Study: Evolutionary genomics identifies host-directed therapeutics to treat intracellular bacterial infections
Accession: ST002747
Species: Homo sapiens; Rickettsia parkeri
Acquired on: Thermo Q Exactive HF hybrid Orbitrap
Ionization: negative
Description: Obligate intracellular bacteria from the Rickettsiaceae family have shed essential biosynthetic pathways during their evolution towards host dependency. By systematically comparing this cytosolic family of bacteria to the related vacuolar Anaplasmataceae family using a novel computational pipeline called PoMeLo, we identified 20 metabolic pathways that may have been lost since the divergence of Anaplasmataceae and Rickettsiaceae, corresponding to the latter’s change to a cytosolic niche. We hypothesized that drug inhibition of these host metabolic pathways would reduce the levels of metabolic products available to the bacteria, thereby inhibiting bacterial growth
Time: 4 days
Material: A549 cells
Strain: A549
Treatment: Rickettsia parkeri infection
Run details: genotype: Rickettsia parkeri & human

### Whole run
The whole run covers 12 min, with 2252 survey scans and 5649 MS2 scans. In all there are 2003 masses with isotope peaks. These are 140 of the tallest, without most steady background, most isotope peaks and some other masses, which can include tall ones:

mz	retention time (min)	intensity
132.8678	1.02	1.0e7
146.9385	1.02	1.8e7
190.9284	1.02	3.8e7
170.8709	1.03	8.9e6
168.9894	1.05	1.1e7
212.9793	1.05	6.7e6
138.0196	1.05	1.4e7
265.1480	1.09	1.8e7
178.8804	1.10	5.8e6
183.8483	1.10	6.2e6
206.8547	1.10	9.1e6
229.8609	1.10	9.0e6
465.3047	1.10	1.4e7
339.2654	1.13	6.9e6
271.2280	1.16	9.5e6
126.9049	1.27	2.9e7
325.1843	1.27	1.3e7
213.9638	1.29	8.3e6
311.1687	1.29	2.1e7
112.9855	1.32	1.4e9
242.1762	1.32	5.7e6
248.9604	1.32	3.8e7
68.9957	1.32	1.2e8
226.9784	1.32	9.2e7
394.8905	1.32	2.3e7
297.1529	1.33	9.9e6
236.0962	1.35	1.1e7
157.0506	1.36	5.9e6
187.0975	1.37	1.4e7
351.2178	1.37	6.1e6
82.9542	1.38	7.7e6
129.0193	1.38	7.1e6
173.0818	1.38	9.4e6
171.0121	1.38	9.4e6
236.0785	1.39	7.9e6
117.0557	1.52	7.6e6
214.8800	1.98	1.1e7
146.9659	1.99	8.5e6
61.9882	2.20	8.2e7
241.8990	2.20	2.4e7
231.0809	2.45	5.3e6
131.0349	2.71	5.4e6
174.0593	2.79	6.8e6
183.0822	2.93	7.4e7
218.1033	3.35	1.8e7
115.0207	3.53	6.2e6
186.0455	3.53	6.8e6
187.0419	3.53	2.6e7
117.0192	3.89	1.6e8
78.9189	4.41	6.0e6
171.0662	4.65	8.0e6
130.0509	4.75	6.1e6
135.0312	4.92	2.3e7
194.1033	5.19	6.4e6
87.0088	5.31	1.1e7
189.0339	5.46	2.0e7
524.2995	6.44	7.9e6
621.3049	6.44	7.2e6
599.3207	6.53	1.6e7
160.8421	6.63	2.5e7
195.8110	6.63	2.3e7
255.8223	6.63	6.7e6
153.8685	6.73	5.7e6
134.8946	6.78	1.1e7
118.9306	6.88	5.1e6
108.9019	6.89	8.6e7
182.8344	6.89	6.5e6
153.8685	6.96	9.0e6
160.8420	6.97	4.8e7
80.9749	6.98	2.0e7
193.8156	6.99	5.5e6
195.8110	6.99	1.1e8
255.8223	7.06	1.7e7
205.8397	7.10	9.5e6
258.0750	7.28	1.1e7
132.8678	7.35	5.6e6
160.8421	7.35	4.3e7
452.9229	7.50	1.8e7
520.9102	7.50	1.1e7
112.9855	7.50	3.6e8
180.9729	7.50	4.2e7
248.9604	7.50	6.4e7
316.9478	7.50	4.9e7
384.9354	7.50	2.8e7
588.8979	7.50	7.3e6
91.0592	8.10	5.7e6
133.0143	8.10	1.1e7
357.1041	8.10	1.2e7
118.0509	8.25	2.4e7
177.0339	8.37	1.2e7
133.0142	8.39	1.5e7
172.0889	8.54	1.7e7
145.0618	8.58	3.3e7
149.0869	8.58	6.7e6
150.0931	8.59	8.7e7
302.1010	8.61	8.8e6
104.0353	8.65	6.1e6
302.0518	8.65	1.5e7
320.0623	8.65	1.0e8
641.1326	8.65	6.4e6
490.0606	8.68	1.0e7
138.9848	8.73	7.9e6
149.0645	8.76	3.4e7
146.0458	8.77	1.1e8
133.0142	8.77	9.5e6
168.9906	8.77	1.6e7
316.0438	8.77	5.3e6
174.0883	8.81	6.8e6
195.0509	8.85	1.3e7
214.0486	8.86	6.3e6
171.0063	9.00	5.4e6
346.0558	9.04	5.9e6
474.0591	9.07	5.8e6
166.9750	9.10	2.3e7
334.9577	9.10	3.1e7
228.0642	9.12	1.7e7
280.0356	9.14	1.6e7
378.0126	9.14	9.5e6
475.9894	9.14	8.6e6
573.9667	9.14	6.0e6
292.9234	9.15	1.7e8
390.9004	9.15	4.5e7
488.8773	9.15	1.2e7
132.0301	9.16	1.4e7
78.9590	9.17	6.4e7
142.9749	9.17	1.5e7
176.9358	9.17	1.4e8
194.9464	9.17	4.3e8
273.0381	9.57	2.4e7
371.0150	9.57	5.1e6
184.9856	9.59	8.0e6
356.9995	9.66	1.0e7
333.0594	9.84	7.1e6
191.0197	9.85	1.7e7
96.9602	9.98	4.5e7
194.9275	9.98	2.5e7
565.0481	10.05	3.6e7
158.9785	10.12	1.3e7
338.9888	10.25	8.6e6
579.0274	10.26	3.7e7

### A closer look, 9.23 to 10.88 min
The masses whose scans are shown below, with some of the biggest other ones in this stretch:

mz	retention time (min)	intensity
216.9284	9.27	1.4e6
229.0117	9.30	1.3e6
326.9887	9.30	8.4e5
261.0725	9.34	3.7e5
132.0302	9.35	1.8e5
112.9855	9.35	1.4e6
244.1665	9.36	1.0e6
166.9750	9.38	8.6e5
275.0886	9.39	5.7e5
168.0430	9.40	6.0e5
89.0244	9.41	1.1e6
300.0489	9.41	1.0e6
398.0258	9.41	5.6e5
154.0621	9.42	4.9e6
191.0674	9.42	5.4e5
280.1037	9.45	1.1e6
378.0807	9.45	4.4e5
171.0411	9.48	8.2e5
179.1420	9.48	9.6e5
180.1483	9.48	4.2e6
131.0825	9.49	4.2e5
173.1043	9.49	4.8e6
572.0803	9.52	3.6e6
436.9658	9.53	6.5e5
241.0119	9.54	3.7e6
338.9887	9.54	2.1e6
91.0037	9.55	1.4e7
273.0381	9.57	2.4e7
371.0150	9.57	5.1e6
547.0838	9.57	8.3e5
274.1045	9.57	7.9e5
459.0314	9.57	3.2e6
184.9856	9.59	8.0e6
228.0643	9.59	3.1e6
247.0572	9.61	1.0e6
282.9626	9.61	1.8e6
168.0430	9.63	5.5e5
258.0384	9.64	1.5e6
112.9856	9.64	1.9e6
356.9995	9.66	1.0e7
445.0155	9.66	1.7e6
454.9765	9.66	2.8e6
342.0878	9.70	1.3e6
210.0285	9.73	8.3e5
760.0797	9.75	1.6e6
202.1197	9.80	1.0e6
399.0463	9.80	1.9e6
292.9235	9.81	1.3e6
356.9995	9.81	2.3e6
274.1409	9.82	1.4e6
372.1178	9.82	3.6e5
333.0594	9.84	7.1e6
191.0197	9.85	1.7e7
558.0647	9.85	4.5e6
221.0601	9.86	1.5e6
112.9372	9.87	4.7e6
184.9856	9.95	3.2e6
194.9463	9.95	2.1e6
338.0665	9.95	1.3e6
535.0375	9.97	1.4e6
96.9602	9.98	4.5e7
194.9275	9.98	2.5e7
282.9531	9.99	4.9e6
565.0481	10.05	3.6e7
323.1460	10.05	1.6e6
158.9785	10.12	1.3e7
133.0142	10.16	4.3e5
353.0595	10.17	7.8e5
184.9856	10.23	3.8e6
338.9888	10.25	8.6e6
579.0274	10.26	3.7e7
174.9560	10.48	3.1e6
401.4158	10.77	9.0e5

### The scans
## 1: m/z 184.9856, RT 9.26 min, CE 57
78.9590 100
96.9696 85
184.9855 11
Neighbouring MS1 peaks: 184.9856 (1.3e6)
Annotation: [M-H]- of C3H7O7P; best candidate, uncertain: 3-phosphoglyceric acid, O=C(O)C(O)COP(=O)(O)O. Confidence 0.59.
Possible structures for C3H7O7P [M-H]- (probability):
3-phosphoglyceric acid, O=C(O)C(O)COP(=O)(O)O, p=0.59
2-phosphoglyceric acid, O=C(O)C(CO)OP(=O)(O)O, p=0.22
phosphono 2,3-dihydroxypropanoate, O=C(OP(=O)(O)O)C(O)CO, p=0.03
not listed, p=0.16
Annotated peaks:
78.9590 O3P-
96.9696 H2O4P- loss of C3H4O3
184.9855 C3H6O7P- precursor

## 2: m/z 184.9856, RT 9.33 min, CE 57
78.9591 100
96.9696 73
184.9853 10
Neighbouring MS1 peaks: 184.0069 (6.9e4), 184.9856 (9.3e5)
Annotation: [M-H]- of C3H7O7P; best candidate, uncertain: 3-phosphoglyceric acid, O=C(O)C(O)COP(=O)(O)O. Confidence 0.59.
Possible structures for C3H7O7P [M-H]- (probability):
3-phosphoglyceric acid, O=C(O)C(O)COP(=O)(O)O, p=0.59
2-phosphoglyceric acid, O=C(O)C(CO)OP(=O)(O)O, p=0.22
phosphono 2,3-dihydroxypropanoate, O=C(OP(=O)(O)O)C(O)CO, p=0.03
not listed, p=0.16
Annotated peaks:
78.9591 O3P-
96.9696 H2O4P- loss of C3H4O3
184.9853 C3H6O7P- precursor

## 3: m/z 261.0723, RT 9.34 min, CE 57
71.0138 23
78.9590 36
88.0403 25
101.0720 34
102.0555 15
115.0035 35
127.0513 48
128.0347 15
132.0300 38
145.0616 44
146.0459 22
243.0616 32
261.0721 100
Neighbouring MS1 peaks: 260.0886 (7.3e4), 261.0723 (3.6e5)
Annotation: [M-H]- of C9H14N2O7; a weak lead is NC(CCC(=O)O)C(=O)NC(CC(=O)O)C(=O)O or something close to it. Confidence 0.60. Class: Carboxylic acids and derivatives.
Annotated peaks:
71.0138 C3H3O2-
88.0403 C3H6NO2-
101.0720 C4H9N2O-
102.0555 C4H8NO2-
115.0035 C4H3O4-
127.0513 C5H7N2O2-
128.0347 C5H6NO3-
132.0300 C4H6NO4-
145.0616 C5H9N2O3-
146.0459 C5H8NO4-
243.0616 C9H11N2O6- loss of H2O
261.0721 C9H13N2O7- precursor

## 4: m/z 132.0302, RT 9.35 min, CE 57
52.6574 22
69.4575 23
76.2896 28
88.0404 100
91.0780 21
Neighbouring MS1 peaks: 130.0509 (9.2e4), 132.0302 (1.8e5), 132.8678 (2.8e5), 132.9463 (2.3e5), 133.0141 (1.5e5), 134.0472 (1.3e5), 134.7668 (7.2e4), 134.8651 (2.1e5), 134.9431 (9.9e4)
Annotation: [M-H]- of C4H7NO4; best candidate, uncertain: Aspartic acid, NC(CC(=O)O)C(=O)O. Confidence 0.52. Class: Carboxylic acids and derivatives. A better scan would help confirm this.
Possible structures for C4H7NO4 [M-H]- (probability):
Aspartic acid, NC(CC(=O)O)C(=O)O, p=0.52
Iminodiacetic acid, O=C(O)CNCC(=O)O, p=0.06
not listed, p=0.42
Annotated peaks:
88.0404 C3H6NO2- loss of CO2

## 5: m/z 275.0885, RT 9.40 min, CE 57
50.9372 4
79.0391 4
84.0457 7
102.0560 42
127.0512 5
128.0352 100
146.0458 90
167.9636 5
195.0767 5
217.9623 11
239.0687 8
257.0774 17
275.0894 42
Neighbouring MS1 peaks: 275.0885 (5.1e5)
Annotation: Composition C10H15N2O7-; not identified further. Confidence 1.00. Class: Carboxylic acids and derivatives.
Annotated peaks:
79.0391 C2H7O3-
84.0457 C4H6NO-
102.0560 C4H8NO2-
127.0512 C5H7N2O2-
128.0352 C5H6NO3-
146.0458 C5H8NO4-
195.0767 C9H11N2O3- loss of CH4O4
257.0774 C10H13N2O6- loss of H2O
275.0894 C10H15N2O7- precursor

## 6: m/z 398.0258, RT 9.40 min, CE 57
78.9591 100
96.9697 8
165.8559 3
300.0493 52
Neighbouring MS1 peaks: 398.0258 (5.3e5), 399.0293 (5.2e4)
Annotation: Ion C8H18NO13P2-, likely [M-H]- of C8H19NO13P2; structure open. Confidence 0.96.
Annotated peaks:
78.9591 O3P-
96.9697 H2O4P-
300.0493 C8H15NO9P- loss of H3PO4

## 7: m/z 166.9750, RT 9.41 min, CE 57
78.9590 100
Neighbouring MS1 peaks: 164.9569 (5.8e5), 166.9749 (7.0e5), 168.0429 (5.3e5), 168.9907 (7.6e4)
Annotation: Ion C3H4O6P-, likely [M-H]- of C3H5O6P; structure open. A better scan would help confirm this. Confidence 0.90.
Possible structures for C3H5O6P [M-H]- (probability):
Phosphoenolpyruvate, C=C(OP(=O)(O)O)C(=O)O, p=0.29
Phosphonopyruvate, O=C(O)C(=O)CP(=O)(O)O, p=0.04
not listed, p=0.67
Annotated peaks:
78.9590 O3P- loss of C3H4O3

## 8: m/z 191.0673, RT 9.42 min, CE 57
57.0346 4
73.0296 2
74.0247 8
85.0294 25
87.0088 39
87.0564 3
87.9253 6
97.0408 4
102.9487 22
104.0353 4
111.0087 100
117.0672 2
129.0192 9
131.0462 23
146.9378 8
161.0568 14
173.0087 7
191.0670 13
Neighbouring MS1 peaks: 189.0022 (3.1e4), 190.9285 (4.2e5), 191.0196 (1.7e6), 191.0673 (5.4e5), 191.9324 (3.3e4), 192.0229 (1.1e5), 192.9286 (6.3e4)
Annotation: Composition C6H11N2O5-; not identified further. Confidence 0.99. Class: Carboxylic acids and derivatives.
Annotated peaks:
57.0346 C3H5O-
74.0247 C2H4NO2-
85.0294 C4H5O2-
87.0088 C3H3O3-
104.0353 C3H6NO3- loss of C3H5NO2
111.0087 C5H3O3-
129.0192 C5H5O4- loss of CH6N2O
131.0462 C4H7N2O3- loss of C2H4O2
161.0568 C5H9N2O4- loss of CH2O
191.0670 C6H11N2O5- precursor

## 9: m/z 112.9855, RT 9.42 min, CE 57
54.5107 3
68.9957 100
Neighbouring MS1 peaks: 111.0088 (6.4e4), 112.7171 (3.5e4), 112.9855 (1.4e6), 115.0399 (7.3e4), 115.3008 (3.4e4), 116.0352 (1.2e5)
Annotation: Ion C2F3O2-, likely [M-H]- of C2HF3O2; structure open. Confidence 0.91. Class: Carboxylic acids and derivatives. A better scan would help confirm this.
Possible structures for C2HF3O2 [M-H]- (probability):
Trifluoroacetic acid, O=C(O)C(F)(F)F, p=0.47
2,2-difluoro-2-hydroxyacetyl fluoride, O=C(F)C(O)(F)F, p=0.09
difluoromethyl carbonofluoridate, O=C(F)OC(F)F, p=0.04
not listed, p=0.40
Annotated peaks:
68.9957 CF3- loss of CO2

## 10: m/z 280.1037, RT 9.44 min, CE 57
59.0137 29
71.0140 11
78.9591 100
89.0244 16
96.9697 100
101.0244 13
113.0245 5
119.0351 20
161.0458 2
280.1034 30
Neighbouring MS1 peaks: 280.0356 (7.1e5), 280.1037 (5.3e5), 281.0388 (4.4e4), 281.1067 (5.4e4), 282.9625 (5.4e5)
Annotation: Unassigned. The spectrum may be mixed.

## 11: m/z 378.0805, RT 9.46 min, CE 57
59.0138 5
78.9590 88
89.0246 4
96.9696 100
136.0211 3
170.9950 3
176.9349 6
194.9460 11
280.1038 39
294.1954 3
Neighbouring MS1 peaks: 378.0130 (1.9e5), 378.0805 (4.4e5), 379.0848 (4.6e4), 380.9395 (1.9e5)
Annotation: Level 4: C10H21NO12P-.
Annotated peaks:
59.0138 C2H3O2-
78.9590 O3P-
89.0246 C3H5O3-
96.9696 H2O4P-
280.1038 C10H18NO8- loss of H3PO4

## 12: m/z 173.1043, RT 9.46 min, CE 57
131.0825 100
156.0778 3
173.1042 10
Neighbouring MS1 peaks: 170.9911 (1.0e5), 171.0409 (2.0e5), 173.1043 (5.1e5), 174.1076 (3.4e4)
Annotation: Best structure, with high confidence: Arginine, NC(N)=NCCCC(N)C(=O)O (C6H14N4O2, [M-H]-). Confidence 0.92. Class: Carboxylic acids and derivatives.
Possible structures for C6H14N4O2 [M-H]- (probability):
Arginine, NC(N)=NCCCC(N)C(=O)O, p=0.92
not listed, p=0.08
Annotated peaks:
131.0825 C5H11N2O2- loss of CH2N2
173.1042 C6H13N4O2- precursor

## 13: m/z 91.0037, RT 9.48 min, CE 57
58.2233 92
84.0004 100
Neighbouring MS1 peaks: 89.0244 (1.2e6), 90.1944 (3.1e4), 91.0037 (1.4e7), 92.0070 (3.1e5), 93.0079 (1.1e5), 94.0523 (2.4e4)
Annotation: Tentative composition C2H3O4-. A better scan would help confirm this. Much of the strong signal is not assigned to this ion.

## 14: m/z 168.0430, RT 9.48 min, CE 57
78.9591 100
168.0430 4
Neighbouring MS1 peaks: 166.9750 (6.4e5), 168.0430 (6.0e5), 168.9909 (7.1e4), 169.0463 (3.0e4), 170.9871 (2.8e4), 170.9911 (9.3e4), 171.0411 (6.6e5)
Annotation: Ion C4H11NO4P-, likely [M-H]- of C4H12NO4P; structure open. A better scan would help confirm this. Confidence 0.86.
Possible structures for C4H12NO4P [M-H]- (probability):
Demanyl phosphate, CN(C)CCOP(=O)(O)O, p=0.10
3-aminobutan-2-yl dihydrogen phosphate, CC(N)C(C)OP(=O)(O)O, p=0.05
not listed, p=0.85
Annotated peaks:
78.9591 O3P- loss of C4H11NO
168.0430 C4H11NO4P- precursor

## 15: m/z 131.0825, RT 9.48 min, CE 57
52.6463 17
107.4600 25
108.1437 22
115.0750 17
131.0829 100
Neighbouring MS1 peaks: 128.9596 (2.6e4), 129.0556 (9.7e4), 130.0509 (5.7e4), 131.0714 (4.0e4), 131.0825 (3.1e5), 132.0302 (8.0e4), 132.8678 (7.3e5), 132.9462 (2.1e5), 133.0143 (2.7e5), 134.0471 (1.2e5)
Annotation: Elutes with scan 12, whose fragments include this mass, so it may be a piece formed before the scan. From this scan alone: Tentative composition C5H11N2O2-. A better scan would help confirm this.

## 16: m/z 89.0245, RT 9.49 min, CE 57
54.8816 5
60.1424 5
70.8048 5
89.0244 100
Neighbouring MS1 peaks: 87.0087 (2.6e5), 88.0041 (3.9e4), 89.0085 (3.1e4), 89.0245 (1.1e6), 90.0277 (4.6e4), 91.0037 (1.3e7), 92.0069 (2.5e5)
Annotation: Tentative composition C3H5O3-. A better scan would help confirm this.

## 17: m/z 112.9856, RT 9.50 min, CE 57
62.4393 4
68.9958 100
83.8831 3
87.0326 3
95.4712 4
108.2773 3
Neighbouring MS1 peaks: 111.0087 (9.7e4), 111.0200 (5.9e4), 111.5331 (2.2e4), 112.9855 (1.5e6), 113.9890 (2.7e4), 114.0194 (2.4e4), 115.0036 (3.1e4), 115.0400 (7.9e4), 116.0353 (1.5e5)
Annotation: [M-H]- of C2HF3O2; best candidate, uncertain: Trifluoroacetic acid, O=C(O)C(F)(F)F. Confidence 0.56. Class: Carboxylic acids and derivatives.
Possible structures for C2HF3O2 [M-H]- (probability):
Trifluoroacetic acid, O=C(O)C(F)(F)F, p=0.56
2,2-difluoro-2-hydroxyacetyl fluoride, O=C(F)C(O)(F)F, p=0.09
3,3,4-trifluorodioxetane, FC1OOC1(F)F, p=0.04
not listed, p=0.31
Annotated peaks:
68.9958 CF3- loss of CO2

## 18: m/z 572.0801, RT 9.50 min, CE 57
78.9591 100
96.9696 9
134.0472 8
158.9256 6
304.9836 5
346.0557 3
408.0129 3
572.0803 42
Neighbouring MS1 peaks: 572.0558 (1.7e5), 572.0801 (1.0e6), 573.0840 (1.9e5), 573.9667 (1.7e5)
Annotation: [M-H]- of C16H25N5O14P2; a weak lead is CC1OC(OP(=O)(O)OP(=O)(O)OCC2OC(n3cnc4c(N)ncnc43)C(O)C2O)C(O)C(O)C1O or something close to it. Confidence 0.52. Class: Purine nucleotides.
Possible structures for C16H25N5O14P2 [M-H]- (probability):
CC1OC(OP(=O)(O)OP(=O)(O)OCC2OC(n3cnc4c(N)ncnc43)C(O)C2O)C(O)C(O)C1O, p=0.28
COC1OC(COP(=O)(O)OP(=O)(O)OCC2OC(n3cnc4c(N)ncnc43)C(O)C2O)C(O)C1O, p=0.08
not listed, p=0.64
Annotated peaks:
78.9591 O3P-
96.9696 H2O4P-
134.0472 C5H4N5-
572.0803 C16H24N5O14P2- precursor

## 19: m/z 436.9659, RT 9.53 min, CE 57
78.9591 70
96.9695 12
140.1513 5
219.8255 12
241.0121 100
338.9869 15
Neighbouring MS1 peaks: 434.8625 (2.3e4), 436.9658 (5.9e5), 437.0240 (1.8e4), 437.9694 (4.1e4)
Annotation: Reads as inorganic or metal-containing ion. Confidence 0.80.

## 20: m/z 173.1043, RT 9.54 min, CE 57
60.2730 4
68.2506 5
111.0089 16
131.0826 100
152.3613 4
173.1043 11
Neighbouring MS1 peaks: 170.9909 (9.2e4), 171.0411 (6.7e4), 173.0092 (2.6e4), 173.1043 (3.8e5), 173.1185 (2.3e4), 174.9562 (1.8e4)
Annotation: [M-H]- of C6H14N4O2; best candidate, uncertain: Arginine, NC(N)=NCCCC(N)C(=O)O. Confidence 0.66. Class: Carboxylic acids and derivatives.
Possible structures for C6H14N4O2 [M-H]- (probability):
Arginine, NC(N)=NCCCC(N)C(=O)O, p=0.66
not listed, p=0.34
Annotated peaks:
131.0826 C5H11N2O2- loss of CH2N2
173.1043 C6H13N4O2- precursor

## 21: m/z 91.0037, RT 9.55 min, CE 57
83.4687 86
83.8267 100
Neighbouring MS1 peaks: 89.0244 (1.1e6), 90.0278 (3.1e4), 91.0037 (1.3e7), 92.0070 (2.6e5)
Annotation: Tentative composition C2H3O4-. A better scan would help confirm this. Much of the strong signal is not assigned to this ion.

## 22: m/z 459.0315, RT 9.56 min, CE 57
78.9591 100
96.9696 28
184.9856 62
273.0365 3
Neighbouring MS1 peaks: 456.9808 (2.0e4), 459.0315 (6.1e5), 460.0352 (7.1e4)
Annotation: Reads as inorganic or metal-containing ion. Confidence 0.80.

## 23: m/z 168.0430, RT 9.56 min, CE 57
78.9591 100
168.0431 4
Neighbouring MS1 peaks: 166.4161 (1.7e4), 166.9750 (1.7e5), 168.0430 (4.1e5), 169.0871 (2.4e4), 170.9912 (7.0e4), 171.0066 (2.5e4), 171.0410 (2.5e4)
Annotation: Ion C4H11NO4P-, likely [M-H]- of C4H12NO4P; structure open. Confidence 1.00. Class: Organic phosphoric acids and derivatives.
Possible structures for C4H12NO4P [M-H]- (probability):
Demanyl phosphate, CN(C)CCOP(=O)(O)O, p=0.46
2-(ethylamino)ethyl dihydrogen phosphate, CCNCCOP(=O)(O)O, p=0.09
(2-amino-2-methylpropyl) dihydrogen phosphate, CC(C)(N)COP(=O)(O)O, p=0.03
not listed, p=0.42
Annotated peaks:
78.9591 O3P- loss of C4H11NO
168.0431 C4H11NO4P- precursor

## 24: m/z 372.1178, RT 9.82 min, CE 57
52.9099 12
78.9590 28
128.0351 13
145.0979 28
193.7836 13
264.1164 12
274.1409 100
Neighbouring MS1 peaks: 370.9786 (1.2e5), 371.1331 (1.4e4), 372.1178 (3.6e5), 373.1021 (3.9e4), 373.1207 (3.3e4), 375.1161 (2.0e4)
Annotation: Losses from the precursor: H3PO4 to 274.1409. Tentative formulas, best first: C11H23N3O9P-, score 0.26.

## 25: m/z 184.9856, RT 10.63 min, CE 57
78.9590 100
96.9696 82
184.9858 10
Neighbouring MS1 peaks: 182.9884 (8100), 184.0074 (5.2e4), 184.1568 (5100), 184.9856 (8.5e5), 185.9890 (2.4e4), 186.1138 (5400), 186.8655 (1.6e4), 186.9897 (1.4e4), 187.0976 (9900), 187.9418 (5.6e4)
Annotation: Ion C3H6O7P-, likely [M-H]- of C3H7O7P; structure open. Confidence 0.96.
Possible structures for C3H7O7P [M-H]- (probability):
3-phosphoglyceric acid, O=C(O)C(O)COP(=O)(O)O, p=0.14
2-phosphoglyceric acid, O=C(O)C(CO)OP(=O)(O)O, p=0.09
not listed, p=0.77
Annotated peaks:
78.9590 O3P-
96.9696 H2O4P- loss of C3H4O3
184.9858 C3H6O7P- precursor

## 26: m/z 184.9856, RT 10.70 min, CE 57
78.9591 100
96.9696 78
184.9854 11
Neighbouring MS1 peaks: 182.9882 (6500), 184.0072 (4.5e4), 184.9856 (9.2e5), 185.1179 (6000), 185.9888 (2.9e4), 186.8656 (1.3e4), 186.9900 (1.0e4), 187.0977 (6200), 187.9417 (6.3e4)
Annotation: Ion C3H6O7P-, likely [M-H]- of C3H7O7P; structure open. Confidence 0.98.
Possible structures for C3H7O7P [M-H]- (probability):
3-phosphoglyceric acid, O=C(O)C(O)COP(=O)(O)O, p=0.14
2-phosphoglyceric acid, O=C(O)C(CO)OP(=O)(O)O, p=0.10
not listed, p=0.76
Annotated peaks:
78.9591 O3P-
96.9696 H2O4P- loss of C3H4O3
184.9854 C3H6O7P- precursor

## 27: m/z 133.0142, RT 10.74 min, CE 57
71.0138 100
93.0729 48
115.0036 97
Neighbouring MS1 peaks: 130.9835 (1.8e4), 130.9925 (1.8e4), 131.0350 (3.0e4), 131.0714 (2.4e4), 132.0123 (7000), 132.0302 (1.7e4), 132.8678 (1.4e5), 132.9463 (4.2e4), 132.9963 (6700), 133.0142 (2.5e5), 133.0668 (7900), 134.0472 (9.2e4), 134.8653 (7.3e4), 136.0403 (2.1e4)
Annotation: Composition C4H5O5-; not identified further. Confidence 1.00.
Annotated peaks:
71.0138 C3H3O2- loss of CH2O3
115.0036 C4H3O4- loss of H2O

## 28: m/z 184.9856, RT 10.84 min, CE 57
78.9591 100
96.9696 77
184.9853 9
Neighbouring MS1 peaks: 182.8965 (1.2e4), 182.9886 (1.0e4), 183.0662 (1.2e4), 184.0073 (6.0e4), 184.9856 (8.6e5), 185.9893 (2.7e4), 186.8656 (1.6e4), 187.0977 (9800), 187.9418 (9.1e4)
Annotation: Ion C3H6O7P-, likely [M-H]- of C3H7O7P; structure open. Confidence 0.98.
Possible structures for C3H7O7P [M-H]- (probability):
3-phosphoglyceric acid, O=C(O)C(O)COP(=O)(O)O, p=0.38
2-phosphoglyceric acid, O=C(O)C(CO)OP(=O)(O)O, p=0.24
phosphono 2,3-dihydroxypropanoate, O=C(OP(=O)(O)O)C(O)CO, p=0.06
not listed, p=0.32
Annotated peaks:
78.9591 O3P-
96.9696 H2O4P- loss of C3H4O3
184.9853 C3H6O7P- precursor

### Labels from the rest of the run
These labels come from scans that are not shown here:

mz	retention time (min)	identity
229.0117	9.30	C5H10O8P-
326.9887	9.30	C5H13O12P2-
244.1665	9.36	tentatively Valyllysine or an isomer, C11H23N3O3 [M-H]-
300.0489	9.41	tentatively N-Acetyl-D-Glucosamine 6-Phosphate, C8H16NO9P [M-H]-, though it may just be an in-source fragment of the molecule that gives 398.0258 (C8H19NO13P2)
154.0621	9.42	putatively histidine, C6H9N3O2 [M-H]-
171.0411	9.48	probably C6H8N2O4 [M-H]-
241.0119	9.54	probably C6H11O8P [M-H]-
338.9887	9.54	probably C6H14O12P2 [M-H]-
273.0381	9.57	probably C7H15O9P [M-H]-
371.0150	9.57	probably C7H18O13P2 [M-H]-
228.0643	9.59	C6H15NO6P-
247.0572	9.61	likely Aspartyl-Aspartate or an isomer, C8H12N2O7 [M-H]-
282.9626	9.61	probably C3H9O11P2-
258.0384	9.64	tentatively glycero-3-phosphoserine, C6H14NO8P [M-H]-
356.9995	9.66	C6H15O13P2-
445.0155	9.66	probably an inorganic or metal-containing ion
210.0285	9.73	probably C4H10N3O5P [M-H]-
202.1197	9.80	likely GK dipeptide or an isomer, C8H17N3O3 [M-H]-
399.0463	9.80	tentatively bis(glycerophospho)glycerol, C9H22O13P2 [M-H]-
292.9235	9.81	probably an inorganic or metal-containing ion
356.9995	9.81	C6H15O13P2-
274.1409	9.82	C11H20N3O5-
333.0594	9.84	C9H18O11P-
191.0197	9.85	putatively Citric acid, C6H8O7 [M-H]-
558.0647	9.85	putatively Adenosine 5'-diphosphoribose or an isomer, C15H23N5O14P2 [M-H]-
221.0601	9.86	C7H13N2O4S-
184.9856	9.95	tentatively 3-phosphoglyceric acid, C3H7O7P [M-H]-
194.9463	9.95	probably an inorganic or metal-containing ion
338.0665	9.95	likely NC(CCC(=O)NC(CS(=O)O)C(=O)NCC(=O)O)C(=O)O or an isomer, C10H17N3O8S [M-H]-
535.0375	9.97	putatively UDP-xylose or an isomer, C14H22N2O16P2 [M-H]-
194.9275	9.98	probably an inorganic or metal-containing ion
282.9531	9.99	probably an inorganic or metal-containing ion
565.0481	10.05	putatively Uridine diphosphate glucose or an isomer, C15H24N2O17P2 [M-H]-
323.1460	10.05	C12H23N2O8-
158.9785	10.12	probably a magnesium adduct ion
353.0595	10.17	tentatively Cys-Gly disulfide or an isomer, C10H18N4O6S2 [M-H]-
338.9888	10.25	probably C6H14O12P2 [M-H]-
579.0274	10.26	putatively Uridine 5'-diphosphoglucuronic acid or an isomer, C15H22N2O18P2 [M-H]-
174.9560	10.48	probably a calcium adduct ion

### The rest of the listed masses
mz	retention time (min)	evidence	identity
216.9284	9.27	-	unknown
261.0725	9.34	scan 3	tentatively NC(CCC(=O)O)C(=O)NC(CC(=O)O)C(=O)O or an isomer, C9H14N2O7 [M-H]-
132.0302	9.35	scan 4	tentatively Aspartic acid, C4H7NO4 [M-H]-
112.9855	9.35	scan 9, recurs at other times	probably C2HF3O2 [M-H]- (perhaps background, or a peak's tail)
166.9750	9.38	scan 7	probably C3H5O6P [M-H]-
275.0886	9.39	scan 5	C10H15N2O7-
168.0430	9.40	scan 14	probably C4H12NO4P [M-H]-
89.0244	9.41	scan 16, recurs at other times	tentatively C3H5O3- (perhaps background, or a peak's tail)
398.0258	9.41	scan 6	probably C8H19NO13P2 [M-H]-
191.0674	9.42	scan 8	C6H11N2O5-
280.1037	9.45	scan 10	unknown
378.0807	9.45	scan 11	C10H21NO12P-
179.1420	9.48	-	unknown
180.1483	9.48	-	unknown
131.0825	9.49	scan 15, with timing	C5H11N2O2-, probably an in-source fragment of the molecule that gives 173.1043 (Arginine)
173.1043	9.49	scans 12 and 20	Arginine, C6H14N4O2 [M-H]-
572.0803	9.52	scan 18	tentatively CC1OC(OP(=O)(O)OP(=O)(O)OCC2OC(n3cnc4c(N)ncnc43)C(O)C2O)C(O)C(O)C1O or an isomer, C16H25N5O14P2 [M-H]-
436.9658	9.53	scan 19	probably an inorganic or metal-containing ion
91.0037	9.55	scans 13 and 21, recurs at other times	tentatively C2H3O4- (the spectrum may be mixed) (perhaps background, or a peak's tail)
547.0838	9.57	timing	probably [2M-H]- of the molecule that gives 273.0381 (C7H15O9P)
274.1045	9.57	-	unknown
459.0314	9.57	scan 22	probably an inorganic or metal-containing ion
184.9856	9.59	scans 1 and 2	tentatively 3-phosphoglyceric acid, C3H7O7P [M-H]-
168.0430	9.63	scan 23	probably C4H12NO4P [M-H]-
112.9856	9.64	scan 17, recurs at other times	tentatively Trifluoroacetic acid, C2HF3O2 [M-H]-, usually a lab contaminant (perhaps background, or a peak's tail)
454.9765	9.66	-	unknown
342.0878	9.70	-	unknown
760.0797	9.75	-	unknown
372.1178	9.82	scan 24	unknown
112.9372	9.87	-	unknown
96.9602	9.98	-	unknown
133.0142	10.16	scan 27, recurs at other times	C4H5O5- (perhaps background, or a peak's tail)
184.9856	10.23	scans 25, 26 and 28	probably C3H7O7P [M-H]-
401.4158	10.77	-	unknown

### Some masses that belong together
- At 9.49 min, 2 masses probably come from one molecule, Arginine (C6H14N4O2): 173.1043 [M-H]- and 131.0825 fragment.
- At 9.57 min, 2 masses probably come from one molecule, C7H15O9P: 273.0381 [M-H]- and 547.0838 [2M-H]-.